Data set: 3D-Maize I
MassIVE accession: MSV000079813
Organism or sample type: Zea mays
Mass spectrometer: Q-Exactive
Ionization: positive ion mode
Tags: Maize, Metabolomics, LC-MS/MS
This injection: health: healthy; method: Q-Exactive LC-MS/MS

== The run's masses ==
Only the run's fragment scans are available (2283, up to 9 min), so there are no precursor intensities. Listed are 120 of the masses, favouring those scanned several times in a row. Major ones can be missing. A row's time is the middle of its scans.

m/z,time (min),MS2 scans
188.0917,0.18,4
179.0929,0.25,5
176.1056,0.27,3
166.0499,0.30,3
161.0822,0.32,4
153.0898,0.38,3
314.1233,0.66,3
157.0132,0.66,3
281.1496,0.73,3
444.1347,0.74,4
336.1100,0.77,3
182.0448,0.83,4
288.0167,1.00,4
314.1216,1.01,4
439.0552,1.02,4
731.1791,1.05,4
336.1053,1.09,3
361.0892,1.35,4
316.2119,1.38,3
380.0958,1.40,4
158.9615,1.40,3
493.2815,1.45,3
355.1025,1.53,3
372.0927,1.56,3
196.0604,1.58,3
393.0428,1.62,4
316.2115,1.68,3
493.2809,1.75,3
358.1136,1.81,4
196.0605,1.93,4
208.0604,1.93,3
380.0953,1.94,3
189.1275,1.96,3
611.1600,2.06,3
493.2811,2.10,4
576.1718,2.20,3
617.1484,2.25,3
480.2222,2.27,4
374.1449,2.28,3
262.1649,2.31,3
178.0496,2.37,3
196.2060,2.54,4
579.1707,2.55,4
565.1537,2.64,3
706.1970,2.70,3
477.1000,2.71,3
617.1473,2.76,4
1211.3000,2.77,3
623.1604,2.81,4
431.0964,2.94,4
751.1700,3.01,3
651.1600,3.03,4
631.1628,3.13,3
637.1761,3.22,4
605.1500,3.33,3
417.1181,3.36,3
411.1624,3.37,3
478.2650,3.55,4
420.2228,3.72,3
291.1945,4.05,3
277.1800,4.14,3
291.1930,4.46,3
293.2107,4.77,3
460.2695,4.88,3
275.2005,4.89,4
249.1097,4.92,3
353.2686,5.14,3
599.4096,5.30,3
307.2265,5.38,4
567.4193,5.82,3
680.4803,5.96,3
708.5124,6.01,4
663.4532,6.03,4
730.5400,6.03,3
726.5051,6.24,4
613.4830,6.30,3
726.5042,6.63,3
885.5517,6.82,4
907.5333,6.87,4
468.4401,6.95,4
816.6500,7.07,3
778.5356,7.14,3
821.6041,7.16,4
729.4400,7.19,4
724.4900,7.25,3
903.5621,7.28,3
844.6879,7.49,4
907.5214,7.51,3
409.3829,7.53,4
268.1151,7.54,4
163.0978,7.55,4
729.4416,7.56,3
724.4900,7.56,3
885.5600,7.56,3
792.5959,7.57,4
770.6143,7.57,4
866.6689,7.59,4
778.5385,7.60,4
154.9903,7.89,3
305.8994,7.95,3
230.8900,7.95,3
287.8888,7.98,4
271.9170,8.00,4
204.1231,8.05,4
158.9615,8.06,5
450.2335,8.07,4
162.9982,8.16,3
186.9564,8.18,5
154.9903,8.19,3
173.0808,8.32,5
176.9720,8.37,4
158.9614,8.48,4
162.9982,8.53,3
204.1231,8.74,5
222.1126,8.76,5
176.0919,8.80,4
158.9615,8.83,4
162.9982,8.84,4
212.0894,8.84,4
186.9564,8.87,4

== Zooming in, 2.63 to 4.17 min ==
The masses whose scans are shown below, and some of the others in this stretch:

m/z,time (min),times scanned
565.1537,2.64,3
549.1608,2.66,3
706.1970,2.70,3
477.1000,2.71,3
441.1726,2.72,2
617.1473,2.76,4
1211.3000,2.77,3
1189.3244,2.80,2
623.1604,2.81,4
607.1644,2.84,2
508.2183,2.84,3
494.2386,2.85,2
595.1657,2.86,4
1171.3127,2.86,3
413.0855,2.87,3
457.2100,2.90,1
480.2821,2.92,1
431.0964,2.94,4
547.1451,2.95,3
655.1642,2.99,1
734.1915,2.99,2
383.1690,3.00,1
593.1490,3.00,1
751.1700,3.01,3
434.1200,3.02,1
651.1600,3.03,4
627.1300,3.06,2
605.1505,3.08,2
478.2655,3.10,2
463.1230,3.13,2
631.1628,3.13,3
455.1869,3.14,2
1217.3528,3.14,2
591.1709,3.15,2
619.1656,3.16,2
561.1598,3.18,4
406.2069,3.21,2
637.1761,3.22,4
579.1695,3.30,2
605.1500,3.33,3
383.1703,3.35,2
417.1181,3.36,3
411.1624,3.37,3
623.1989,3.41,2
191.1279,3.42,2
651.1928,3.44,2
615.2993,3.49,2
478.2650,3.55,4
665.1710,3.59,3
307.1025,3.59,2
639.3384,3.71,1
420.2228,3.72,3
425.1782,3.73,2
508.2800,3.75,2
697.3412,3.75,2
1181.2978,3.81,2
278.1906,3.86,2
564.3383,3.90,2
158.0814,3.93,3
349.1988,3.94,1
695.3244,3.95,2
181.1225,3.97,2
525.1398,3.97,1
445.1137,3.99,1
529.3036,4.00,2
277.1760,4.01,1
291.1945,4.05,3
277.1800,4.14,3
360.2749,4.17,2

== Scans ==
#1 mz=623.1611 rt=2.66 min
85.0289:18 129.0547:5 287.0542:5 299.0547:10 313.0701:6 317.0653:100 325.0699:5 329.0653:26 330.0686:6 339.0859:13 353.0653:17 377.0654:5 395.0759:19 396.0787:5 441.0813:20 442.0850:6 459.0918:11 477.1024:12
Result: C28H31O16+; most likely C28H30O16 as [M+H]+. No structure assigned.
Fragment ions:
  85.0289 = C4H5O2+
  129.0547 = C6H9O3+
  299.0547 = C16H11O6+
  313.0701 = C17H13O6+
  317.0653 = C16H13O7+
  329.0653 = C17H13O7+
  339.0859 = C19H15O6+
  353.0653 = C19H13O7+
  395.0759 = C21H15O8+
  441.0813 = C22H17O10+ (loss of C6H14O6)
  459.0918 = C22H19O11+ (loss of C6H12O5)
  477.1024 = C22H21O12+ (loss of C6H10O4)

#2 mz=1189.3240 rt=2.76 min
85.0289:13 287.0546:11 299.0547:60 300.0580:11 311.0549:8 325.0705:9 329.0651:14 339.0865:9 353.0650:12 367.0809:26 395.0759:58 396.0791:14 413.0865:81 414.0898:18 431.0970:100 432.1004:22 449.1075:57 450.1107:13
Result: The ion is C54H61O30+. Likely class: Flavonoids.
Fragment ions:
  85.0289 = C4H5O2+
  287.0546 = C15H11O6+
  299.0547 = C16H11O6+
  311.0549 = C17H11O6+
  325.0705 = C18H13O6+
  329.0651 = C17H13O7+
  339.0865 = C19H15O6+
  353.0650 = C19H13O7+
  367.0809 = C20H15O7+
  395.0759 = C21H15O8+
  413.0865 = C21H17O9+
  431.0970 = C21H19O10+
  449.1075 = C21H21O11+

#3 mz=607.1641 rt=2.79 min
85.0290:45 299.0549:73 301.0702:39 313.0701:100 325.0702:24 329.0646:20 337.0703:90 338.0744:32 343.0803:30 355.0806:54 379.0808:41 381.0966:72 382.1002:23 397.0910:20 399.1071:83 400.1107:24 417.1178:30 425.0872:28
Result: C28H31O15+; most likely C28H30O15 as [M+H]+. No structure assigned. Likely class: Flavonoids.
Fragment ions:
  85.0290 = C4H5O2+
  299.0549 = C16H11O6+
  301.0702 = C16H13O6+
  313.0701 = C17H13O6+
  325.0702 = C18H13O6+
  337.0703 = C19H13O6+
  355.0806 = C19H15O7+
  379.0808 = C21H15O7+
  381.0966 = C21H17O7+
  399.1071 = C21H19O8+
  417.1178 = C21H21O9+ (loss of C7H10O6)
  425.0872 = C22H17O9+ (loss of C6H14O6)

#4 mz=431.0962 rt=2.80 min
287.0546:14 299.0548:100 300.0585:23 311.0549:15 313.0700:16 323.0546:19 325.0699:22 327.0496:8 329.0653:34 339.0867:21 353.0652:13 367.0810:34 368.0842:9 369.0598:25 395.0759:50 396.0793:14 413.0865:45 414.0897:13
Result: The ion is C21H19O10+. Likely class: Flavonoids.
Fragment ions:
  287.0546 = C15H11O6+ (loss of C6H8O4)
  299.0548 = C16H11O6+ (loss of C5H8O4)
  311.0549 = C17H11O6+ (loss of C4H8O4)
  323.0546 = C18H11O6+ (loss of C3H8O4)
  327.0496 = C17H11O7+ (loss of C4H8O3)
  329.0653 = C17H13O7+ (loss of C4H6O3)
  339.0867 = C19H15O6+ (loss of C2H4O4)
  353.0652 = C19H13O7+ (loss of C2H6O3)
  367.0810 = C20H15O7+ (loss of CH2O2 + H2O)
  369.0598 = C19H13O8+ (loss of C2H6O2)
  395.0759 = C21H15O8+ (loss of 2 H2O)
  413.0865 = C21H17O9+ (loss of H2O)

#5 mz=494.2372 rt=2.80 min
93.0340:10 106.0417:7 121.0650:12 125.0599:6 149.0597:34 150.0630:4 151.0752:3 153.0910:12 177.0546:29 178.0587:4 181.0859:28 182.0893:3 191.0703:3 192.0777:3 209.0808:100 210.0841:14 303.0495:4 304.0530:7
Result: C25H36NO9+; most likely C25H32O9 as [M+NH4]+. No structure assigned.
Fragment ions:
  93.0340 = C6H5O+
  121.0650 = C8H9O+
  125.0599 = C7H9O2+
  149.0597 = C9H9O2+
  153.0910 = C9H13O2+
  177.0546 = C10H9O3+
  181.0859 = C10H13O3+
  209.0808 = C11H13O4+
Candidates for C25H32O9 [M+NH4]+, with the chance of each:
  COc1cc(C(OC(C)=O)C(C)Oc2c(OC)cc(C=CCO)cc2OC)cc(OC)c1OC 0.12
  none of these 0.88

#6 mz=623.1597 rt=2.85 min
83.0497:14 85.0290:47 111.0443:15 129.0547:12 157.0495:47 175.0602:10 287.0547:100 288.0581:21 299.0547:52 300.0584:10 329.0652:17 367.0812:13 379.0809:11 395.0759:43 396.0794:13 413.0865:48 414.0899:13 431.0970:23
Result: C28H31O16+; most likely C28H30O16 as [M+H]+. No structure assigned.
Fragment ions:
  83.0497 = C5H7O+
  85.0290 = C4H5O2+
  111.0443 = C6H7O2+
  129.0547 = C6H9O3+
  157.0495 = C7H9O4+
  175.0602 = C7H11O5+
  287.0547 = C15H11O6+
  299.0547 = C16H11O6+
  329.0652 = C17H13O7+
  367.0812 = C20H15O7+
  379.0809 = C21H15O7+
  395.0759 = C21H15O8+
  413.0865 = C21H17O9+
  431.0970 = C21H19O10+ (loss of C7H12O6)

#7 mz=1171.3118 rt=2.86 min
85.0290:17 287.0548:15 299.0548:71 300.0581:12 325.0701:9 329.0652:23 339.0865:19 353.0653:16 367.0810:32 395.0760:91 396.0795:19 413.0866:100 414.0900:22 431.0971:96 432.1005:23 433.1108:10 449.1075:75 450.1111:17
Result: The ion is C54H59O29+. Another ion of the same compound would help confirm this.
Fragment ions:
  85.0290 = C4H5O2+
  287.0548 = C15H11O6+
  299.0548 = C16H11O6+
  325.0701 = C18H13O6+
  329.0652 = C17H13O7+
  339.0865 = C19H15O6+
  353.0653 = C19H13O7+
  367.0810 = C20H15O7+
  395.0760 = C21H15O8+
  413.0866 = C21H17O9+
  431.0971 = C21H19O10+
  449.1075 = C21H21O11+

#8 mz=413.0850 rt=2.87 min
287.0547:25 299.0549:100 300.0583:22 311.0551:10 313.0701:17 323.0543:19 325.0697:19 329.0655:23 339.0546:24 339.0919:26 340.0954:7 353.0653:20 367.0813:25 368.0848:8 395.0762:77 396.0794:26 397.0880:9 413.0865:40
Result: The ion is C21H17O9+.
Fragment ions:
  287.0547 = C15H11O6+ (loss of C6H6O3)
  299.0549 = C16H11O6+ (loss of C5H6O3)
  311.0551 = C17H11O6+ (loss of C4H6O3)
  313.0701 = C17H13O6+ (loss of C4H4O3)
  329.0655 = C17H13O7+ (loss of C4H4O2)
  353.0653 = C19H13O7+ (loss of C2H4O2)
  367.0813 = C20H15O7+ (loss of CH2O2)
  395.0762 = C21H15O8+ (loss of H2O)
  413.0865 = C21H17O9+ precursor

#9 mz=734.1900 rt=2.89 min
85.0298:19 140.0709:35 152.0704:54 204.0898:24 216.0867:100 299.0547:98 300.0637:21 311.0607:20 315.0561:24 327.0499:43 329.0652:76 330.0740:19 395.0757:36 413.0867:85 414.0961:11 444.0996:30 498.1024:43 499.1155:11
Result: Ranked ion formulas (unconfirmed): C37H36NO13S+ 0.14. Low-mass fragments fit 140.0709 C7H10NO2+.

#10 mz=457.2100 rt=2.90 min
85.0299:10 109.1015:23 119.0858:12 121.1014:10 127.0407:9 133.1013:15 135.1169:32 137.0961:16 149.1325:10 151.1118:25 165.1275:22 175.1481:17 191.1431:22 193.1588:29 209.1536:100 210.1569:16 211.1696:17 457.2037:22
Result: The ion is C22H33O10+.
Fragment ions:
  109.1015 = C8H13+
  119.0858 = C9H11+
  133.1013 = C10H13+
  135.1169 = C10H15+
  137.0961 = C9H13O+
  149.1325 = C11H17+
  151.1118 = C10H15O+
  165.1275 = C11H17O+
  175.1481 = C13H19+
  191.1431 = C13H19O+
  193.1588 = C13H21O+
  209.1536 = C13H21O2+
  211.1696 = C13H23O2+
  457.2037 = C22H33O10+ precursor

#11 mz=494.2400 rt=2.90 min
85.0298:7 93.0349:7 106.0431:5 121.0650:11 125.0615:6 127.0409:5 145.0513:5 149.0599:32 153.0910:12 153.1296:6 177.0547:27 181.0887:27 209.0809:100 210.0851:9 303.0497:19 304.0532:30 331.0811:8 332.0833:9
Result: Tentative composition C25H36NO9+. A better scan would help confirm this.
Fragment ions:
  121.0650 = C8H9O+
  149.0599 = C9H9O2+
  153.0910 = C9H13O2+
  177.0547 = C10H9O3+
  181.0887 = C13H11N+•
  209.0809 = C11H13O4+

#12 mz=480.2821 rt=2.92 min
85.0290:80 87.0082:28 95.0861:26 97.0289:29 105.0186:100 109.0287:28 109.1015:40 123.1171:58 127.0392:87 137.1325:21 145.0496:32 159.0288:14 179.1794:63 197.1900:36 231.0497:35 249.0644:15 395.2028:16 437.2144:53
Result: C22H42NO10+; most likely C22H38O10 as [M+NH4]+. No structure assigned.
Fragment ions:
  85.0290 = C4H5O2+
  87.0082 = C3H3O3+
  95.0861 = C7H11+
  97.0289 = C5H5O2+
  105.0186 = C3H5O4+
  109.0287 = C6H5O2+
  109.1015 = C8H13+
  123.1171 = C9H15+
  127.0392 = C6H7O3+
  137.1325 = C10H17+
  145.0496 = C6H9O4+
  159.0288 = C6H7O5+
  179.1794 = C13H23+
  197.1900 = C13H25O+
  231.0497 = C9H11O7+
  249.0644 = C12H11NO5+•

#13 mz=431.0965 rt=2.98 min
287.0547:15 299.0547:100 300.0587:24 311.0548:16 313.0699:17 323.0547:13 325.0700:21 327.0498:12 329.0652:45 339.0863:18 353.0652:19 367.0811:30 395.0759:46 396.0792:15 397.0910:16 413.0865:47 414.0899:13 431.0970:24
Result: C21H19O10+; most likely C21H18O10 as [M+H]+. No structure assigned. Likely class: Flavonoids.
Fragment ions:
  287.0547 = C15H11O6+ (loss of C6H8O4)
  299.0547 = C16H11O6+ (loss of C5H8O4)
  311.0548 = C17H11O6+ (loss of C4H8O4)
  323.0547 = C18H11O6+ (loss of C3H8O4)
  327.0498 = C17H11O7+ (loss of C4H8O3)
  329.0652 = C17H13O7+ (loss of C4H6O3)
  339.0863 = C19H15O6+ (loss of C2H4O4)
  353.0652 = C19H13O7+ (loss of C2H6O3)
  367.0811 = C20H15O7+ (loss of CH2O2 + H2O)
  395.0759 = C21H15O8+ (loss of 2 H2O)
  413.0865 = C21H17O9+ (loss of H2O)
  431.0970 = C21H19O10+ precursor
Candidates for C21H18O10 [M+H]+, with the chance of each:
  Derhamnosylmaysin, CC1OC(c2c(O)cc3oc(-c4ccc(O)c(O)c4)cc(=O)c3c2O)C(O)C(O)C1=O 0.12
  none of these 0.88

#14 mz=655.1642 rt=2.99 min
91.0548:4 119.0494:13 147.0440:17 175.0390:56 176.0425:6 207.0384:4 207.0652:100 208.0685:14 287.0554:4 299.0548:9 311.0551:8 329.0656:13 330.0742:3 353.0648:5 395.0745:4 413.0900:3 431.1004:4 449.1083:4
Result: C32H31O15+; most likely C32H30O15 as [M+H]+. No structure assigned. Likely class: Flavonoids.
Fragment ions:
  91.0548 = C7H7+
  119.0494 = C8H7O+
  147.0440 = C9H7O2+
  175.0390 = C10H7O3+
  207.0652 = C11H11O4+
  287.0554 = C15H11O6+
  299.0548 = C16H11O6+
  311.0551 = C17H11O6+
  329.0656 = C17H13O7+
  431.1004 = C21H19O10+
  449.1083 = C21H21O11+
Candidates for C32H30O15 [M+H]+, with the chance of each:
  COc1cc(C=CC(=O)OC2C(c3c(O)cc4oc(-c5ccc(O)c(O)c5)cc(=O)c4c3O)OC(CO)C(O)C2O)cc(OC)c1O (in silico) 0.16
  COc1cc(C=CC(=O)Oc2cc3oc(-c4ccc(O)c(O)c4)cc(=O)c3c(O)c2C2OC(CO)C(O)C(O)C2O)cc(OC)c1O (in silico) 0.05
  none of these 0.79

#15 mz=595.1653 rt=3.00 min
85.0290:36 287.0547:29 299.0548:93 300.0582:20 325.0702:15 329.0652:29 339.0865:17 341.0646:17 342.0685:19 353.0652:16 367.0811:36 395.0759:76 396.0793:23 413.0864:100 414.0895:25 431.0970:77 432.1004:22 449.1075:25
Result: The ion is C27H31O15+.
Fragment ions:
  85.0290 = C4H5O2+
  287.0547 = C15H11O6+
  299.0548 = C16H11O6+
  325.0702 = C18H13O6+
  329.0652 = C17H13O7+
  339.0865 = C19H15O6+
  353.0652 = C19H13O7+
  367.0811 = C20H15O7+
  413.0864 = C21H17O9+ (loss of C6H14O6)
  431.0970 = C21H19O10+ (loss of C6H12O5)
  449.1075 = C21H21O11+ (loss of C6H10O4)

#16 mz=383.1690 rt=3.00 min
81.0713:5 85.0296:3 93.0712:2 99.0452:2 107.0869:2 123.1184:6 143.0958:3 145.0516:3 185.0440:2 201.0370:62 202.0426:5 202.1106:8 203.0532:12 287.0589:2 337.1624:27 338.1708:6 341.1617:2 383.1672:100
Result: C17H28NaO8+; most likely C17H28O8 as [M+Na]+. No structure assigned.
Fragment ions:
  85.0296 = C4H5O2+
  201.0370 = C6H10NaO6+ (loss of C11H18O2)
  203.0532 = C6H12NaO6+ (loss of C11H16O2)
  337.1624 = C16H26NaO6+ (loss of CH2O2)
  383.1672 = C17H28NaO8+ precursor

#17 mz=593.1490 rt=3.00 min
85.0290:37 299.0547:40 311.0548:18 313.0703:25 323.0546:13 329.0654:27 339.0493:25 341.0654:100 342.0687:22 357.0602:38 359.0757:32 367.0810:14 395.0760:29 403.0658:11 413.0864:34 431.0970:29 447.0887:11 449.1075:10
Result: C27H29O15+; most likely C27H28O15 as [M+H]+. No structure assigned. Likely class: Flavonoids.
Fragment ions:
  85.0290 = C4H5O2+
  299.0547 = C16H11O6+
  311.0548 = C17H11O6+
  313.0703 = C17H13O6+
  323.0546 = C18H11O6+
  329.0654 = C17H13O7+
  339.0493 = C18H11O7+
  341.0654 = C18H13O7+
  357.0602 = C18H13O8+
  359.0757 = C18H15O8+
  367.0810 = C20H15O7+
  395.0760 = C21H15O8+ (loss of C6H14O7)
  403.0658 = C19H15O10+ (loss of C8H14O5)
  413.0864 = C21H17O9+ (loss of C6H12O6)
  431.0970 = C21H19O10+ (loss of C6H10O5)
  449.1075 = C21H21O11+ (loss of C6H8O4)

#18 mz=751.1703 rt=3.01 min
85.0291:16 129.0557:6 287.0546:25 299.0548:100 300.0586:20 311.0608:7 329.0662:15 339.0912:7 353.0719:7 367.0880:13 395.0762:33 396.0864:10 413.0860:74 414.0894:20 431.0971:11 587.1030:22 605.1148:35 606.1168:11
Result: Losses from the precursor: C6H10O4 to 605.1148. Low-mass fragments fit 129.0557 C6H9O3+, 85.0291 C4H5O2+.

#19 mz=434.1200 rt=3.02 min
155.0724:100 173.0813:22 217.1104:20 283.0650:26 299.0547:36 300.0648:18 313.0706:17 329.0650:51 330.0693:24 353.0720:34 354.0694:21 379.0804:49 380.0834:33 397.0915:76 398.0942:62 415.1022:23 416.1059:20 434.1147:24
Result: Precursor ion composition C18H15F3N7O3+; no structure assigned.
Fragment ions:
  155.0724 = C6H8FN4+
  283.0650 = C11H9F2N4O3+ (loss of C7H6FN3)
  299.0547 = C15H6F3N4+ (loss of C3H9N3O3)
  313.0706 = C16H8F3N4+ (loss of C2H7N3O3)
  329.0650 = C16H8F3N4O+ (loss of C2H7N3O2)
  353.0720 = C17H9F2N5O2+•
  379.0804 = C18H8F3N7+•
  397.0915 = C18H10F3N7O+•
  398.0942 = C18H12F2N6O3+•
  415.1022 = C18H12F3N7O2+•
  434.1147 = C18H15F3N7O3+ precursor

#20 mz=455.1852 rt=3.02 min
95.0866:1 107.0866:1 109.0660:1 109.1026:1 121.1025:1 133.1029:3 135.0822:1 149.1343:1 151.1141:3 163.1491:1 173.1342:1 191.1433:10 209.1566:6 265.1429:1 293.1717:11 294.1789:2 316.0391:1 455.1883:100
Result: Low-mass fragments fit 163.1491 C12H19+, 107.0866 C8H11+.

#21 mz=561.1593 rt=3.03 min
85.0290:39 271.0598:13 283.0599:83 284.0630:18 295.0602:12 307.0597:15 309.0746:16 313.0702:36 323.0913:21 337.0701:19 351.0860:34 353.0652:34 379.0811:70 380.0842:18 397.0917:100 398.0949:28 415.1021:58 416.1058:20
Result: cassiaoccidentalin A, CC1OC(c2c(O)cc3oc(-c4ccc(O)cc4)cc(=O)c3c2O)C(OC2OC(C)C(O)C(O)C2O)C(=O)C1O or a close isomer (C27H28O13, [M+H]+). Likely class: Flavonoids.
Fragment ions:
  85.0290 = C4H5O2+
  271.0598 = C15H11O5+
  283.0599 = C16H11O5+
  295.0602 = C17H11O5+
  307.0597 = C18H11O5+
  313.0702 = C17H13O6+
  323.0913 = C19H15O5+
  337.0701 = C19H13O6+
  351.0860 = C20H15O6+
  353.0652 = C19H13O7+
  379.0811 = C21H15O7+ (loss of C6H14O6)
  397.0917 = C21H17O8+ (loss of C6H12O5)
  415.1021 = C21H19O9+ (loss of C6H10O4)
Candidates for C27H28O13 [M+H]+, with the chance of each:
  cassiaoccidentalin A, CC1OC(c2c(O)cc3oc(-c4ccc(O)cc4)cc(=O)c3c2O)C(OC2OC(C)C(O)C(O)C2O)C(=O)C1O 0.17
  CC1OC(c2c(O)cc(O)c3c(=O)cc(-c4ccc(O)cc4)oc23)C(OC2OC(C)C(O)C(O)C2O)C(=O)C1O 0.04
  none of these 0.79

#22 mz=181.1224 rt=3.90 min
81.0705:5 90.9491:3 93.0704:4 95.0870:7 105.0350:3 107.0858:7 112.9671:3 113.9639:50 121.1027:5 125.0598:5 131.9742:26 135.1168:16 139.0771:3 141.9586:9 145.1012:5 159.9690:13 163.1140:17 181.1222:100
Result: The ion is C11H17O2+. A better scan would help confirm this.

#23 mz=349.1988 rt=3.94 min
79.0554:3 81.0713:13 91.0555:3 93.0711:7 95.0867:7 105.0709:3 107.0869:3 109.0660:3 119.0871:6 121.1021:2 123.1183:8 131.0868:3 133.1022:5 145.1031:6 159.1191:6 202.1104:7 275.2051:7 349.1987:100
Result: The ion is C18H30NaO5+. Another ion of the same compound would help confirm this.

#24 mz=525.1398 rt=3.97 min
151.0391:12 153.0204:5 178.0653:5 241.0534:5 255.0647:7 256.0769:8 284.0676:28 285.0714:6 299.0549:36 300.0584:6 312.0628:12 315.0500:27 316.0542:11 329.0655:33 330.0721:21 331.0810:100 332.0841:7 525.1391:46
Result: C27H25O11+; most likely C27H24O11 as [M+H]+. No structure assigned.
Fragment ions:
  151.0391 = C8H7O3+
  255.0647 = C15H11O4+
  284.0676 = C16H12O5+•
  299.0549 = C16H11O6+
  312.0628 = C17H12O6+•
  315.0500 = C16H11O7+
  329.0655 = C17H13O7+ (loss of C10H12O4)
  331.0810 = C17H15O7+ (loss of C10H10O4)
  525.1391 = C27H25O11+ precursor
Candidates for C27H24O11 [M+H]+, with the chance of each:
  COc1cc(C(=O)C(CO)Oc2c(OC)cc(-c3cc(=O)c4c(O)cc(O)cc4o3)cc2OC)ccc1O (in silico) 0.20
  none of these 0.80

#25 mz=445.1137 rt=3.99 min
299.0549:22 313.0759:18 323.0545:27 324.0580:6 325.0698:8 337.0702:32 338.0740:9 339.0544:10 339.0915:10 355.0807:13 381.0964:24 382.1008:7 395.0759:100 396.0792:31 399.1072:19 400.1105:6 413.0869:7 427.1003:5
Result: Tentative composition C22H21O10+.
Fragment ions:
  299.0549 = C16H11O6+ (loss of C6H10O4)
  323.0545 = C18H11O6+ (loss of C4H10O4)
  337.0702 = C19H13O6+ (loss of C3H8O4)
  355.0807 = C19H15O7+ (loss of C3H6O3)
  381.0964 = C21H17O7+ (loss of CH2O2 + H2O)
  395.0759 = C21H15O8+
  399.1072 = C21H19O8+ (loss of CH2O2)
  413.0869 = C21H17O9+ (loss of CH4O)

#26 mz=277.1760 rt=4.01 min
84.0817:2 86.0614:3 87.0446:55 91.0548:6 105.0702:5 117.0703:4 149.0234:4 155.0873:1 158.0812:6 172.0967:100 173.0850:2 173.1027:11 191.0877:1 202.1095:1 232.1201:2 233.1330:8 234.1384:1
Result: Tentative composition C12H25N2O5+.
Fragment ions:
  87.0446 = C4H7O2+ (loss of C8H18N2O3)
  91.0548 = C7H7+
  105.0702 = C8H9+
  117.0703 = C9H9+
  149.0234 = C8H5O3+
  158.0812 = C7H12NO3+ (loss of C5H13NO2)
  172.0967 = C8H14NO3+ (loss of C4H11NO2)

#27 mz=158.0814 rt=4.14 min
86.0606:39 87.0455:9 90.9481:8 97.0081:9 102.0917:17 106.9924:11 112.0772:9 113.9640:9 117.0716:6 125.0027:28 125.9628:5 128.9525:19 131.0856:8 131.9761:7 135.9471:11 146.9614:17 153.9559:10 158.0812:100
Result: Tentative composition C7H12NO3+. Another ion of the same compound would help confirm this.

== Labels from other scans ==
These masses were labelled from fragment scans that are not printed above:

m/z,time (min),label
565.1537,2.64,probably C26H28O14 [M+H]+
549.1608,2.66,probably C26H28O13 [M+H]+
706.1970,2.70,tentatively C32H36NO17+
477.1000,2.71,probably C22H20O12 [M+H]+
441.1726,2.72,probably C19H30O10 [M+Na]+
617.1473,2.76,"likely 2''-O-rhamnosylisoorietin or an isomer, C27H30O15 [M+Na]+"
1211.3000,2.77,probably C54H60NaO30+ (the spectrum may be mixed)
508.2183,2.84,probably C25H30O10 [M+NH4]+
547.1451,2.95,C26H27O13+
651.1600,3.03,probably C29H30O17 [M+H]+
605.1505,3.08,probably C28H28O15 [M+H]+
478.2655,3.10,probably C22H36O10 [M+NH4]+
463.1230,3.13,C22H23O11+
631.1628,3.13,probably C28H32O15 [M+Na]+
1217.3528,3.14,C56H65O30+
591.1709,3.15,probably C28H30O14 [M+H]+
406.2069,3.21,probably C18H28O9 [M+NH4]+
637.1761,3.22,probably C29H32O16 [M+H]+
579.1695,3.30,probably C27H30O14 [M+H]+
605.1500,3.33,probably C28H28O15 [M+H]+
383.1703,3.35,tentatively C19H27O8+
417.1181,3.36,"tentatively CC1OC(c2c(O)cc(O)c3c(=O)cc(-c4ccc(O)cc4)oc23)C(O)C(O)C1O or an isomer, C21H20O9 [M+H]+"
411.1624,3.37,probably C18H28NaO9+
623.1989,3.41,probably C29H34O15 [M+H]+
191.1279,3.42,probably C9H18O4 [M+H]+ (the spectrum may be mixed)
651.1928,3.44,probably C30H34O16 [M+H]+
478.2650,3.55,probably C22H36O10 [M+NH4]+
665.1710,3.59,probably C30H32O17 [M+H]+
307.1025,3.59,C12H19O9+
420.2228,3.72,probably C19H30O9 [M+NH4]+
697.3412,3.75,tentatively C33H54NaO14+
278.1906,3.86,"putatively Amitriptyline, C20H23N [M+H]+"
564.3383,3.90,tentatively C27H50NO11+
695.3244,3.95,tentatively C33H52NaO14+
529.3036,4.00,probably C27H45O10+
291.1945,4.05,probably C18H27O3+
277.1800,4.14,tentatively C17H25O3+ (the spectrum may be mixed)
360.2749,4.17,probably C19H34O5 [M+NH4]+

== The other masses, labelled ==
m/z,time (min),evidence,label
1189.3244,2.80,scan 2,C54H61O30+
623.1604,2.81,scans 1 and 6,probably C28H30O16 [M+H]+
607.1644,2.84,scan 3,probably C28H30O15 [M+H]+
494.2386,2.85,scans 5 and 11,probably C25H32O9 [M+NH4]+
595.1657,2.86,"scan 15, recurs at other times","C27H31O15+ (perhaps background, or a peak's tail)"
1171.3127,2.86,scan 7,probably C54H59O29+
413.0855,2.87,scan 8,C21H17O9+
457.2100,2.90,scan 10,C22H33O10+
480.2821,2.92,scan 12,probably C22H38O10 [M+NH4]+
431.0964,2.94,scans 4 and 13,probably C21H18O10 [M+H]+
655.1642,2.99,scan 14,probably C32H30O15 [M+H]+
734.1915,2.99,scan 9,not assigned
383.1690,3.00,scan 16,probably C17H28O8 [M+Na]+
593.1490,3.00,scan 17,probably C27H28O15 [M+H]+
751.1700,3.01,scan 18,not assigned
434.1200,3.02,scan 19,C18H15F3N7O3+
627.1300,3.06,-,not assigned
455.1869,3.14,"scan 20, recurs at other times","not assigned (perhaps background, or a peak's tail)"
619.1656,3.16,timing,probably [M+H-H2O]+ of the molecule that gives 637.1761 (C29H32O16)
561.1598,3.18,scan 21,"cassiaoccidentalin A or an isomer, C27H28O13 [M+H]+"
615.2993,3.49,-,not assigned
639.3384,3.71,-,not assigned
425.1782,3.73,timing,probably [M+Na]+ of the molecule that gives 420.2228 (C19H30O9)
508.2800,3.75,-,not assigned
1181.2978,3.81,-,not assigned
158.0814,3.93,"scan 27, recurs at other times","tentatively C7H12NO3+ (perhaps background, or a peak's tail)"
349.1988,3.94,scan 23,probably C18H30NaO5+
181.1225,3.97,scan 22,probably C11H17O2+
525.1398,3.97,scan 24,probably C27H24O11 [M+H]+
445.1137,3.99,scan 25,tentatively C22H21O10+
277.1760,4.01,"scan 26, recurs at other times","tentatively C12H25N2O5+ (perhaps background, or a peak's tail)"

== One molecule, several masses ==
- At 3.22 min, 2 masses probably come from one molecule, C29H32O16: 637.1761 [M+H]+ and 619.1656 [M+H-H2O]+.
- At 3.72 min, 2 masses probably come from one molecule, C19H30O9: 420.2228 [M+NH4]+ and 425.1782 [M+Na]+.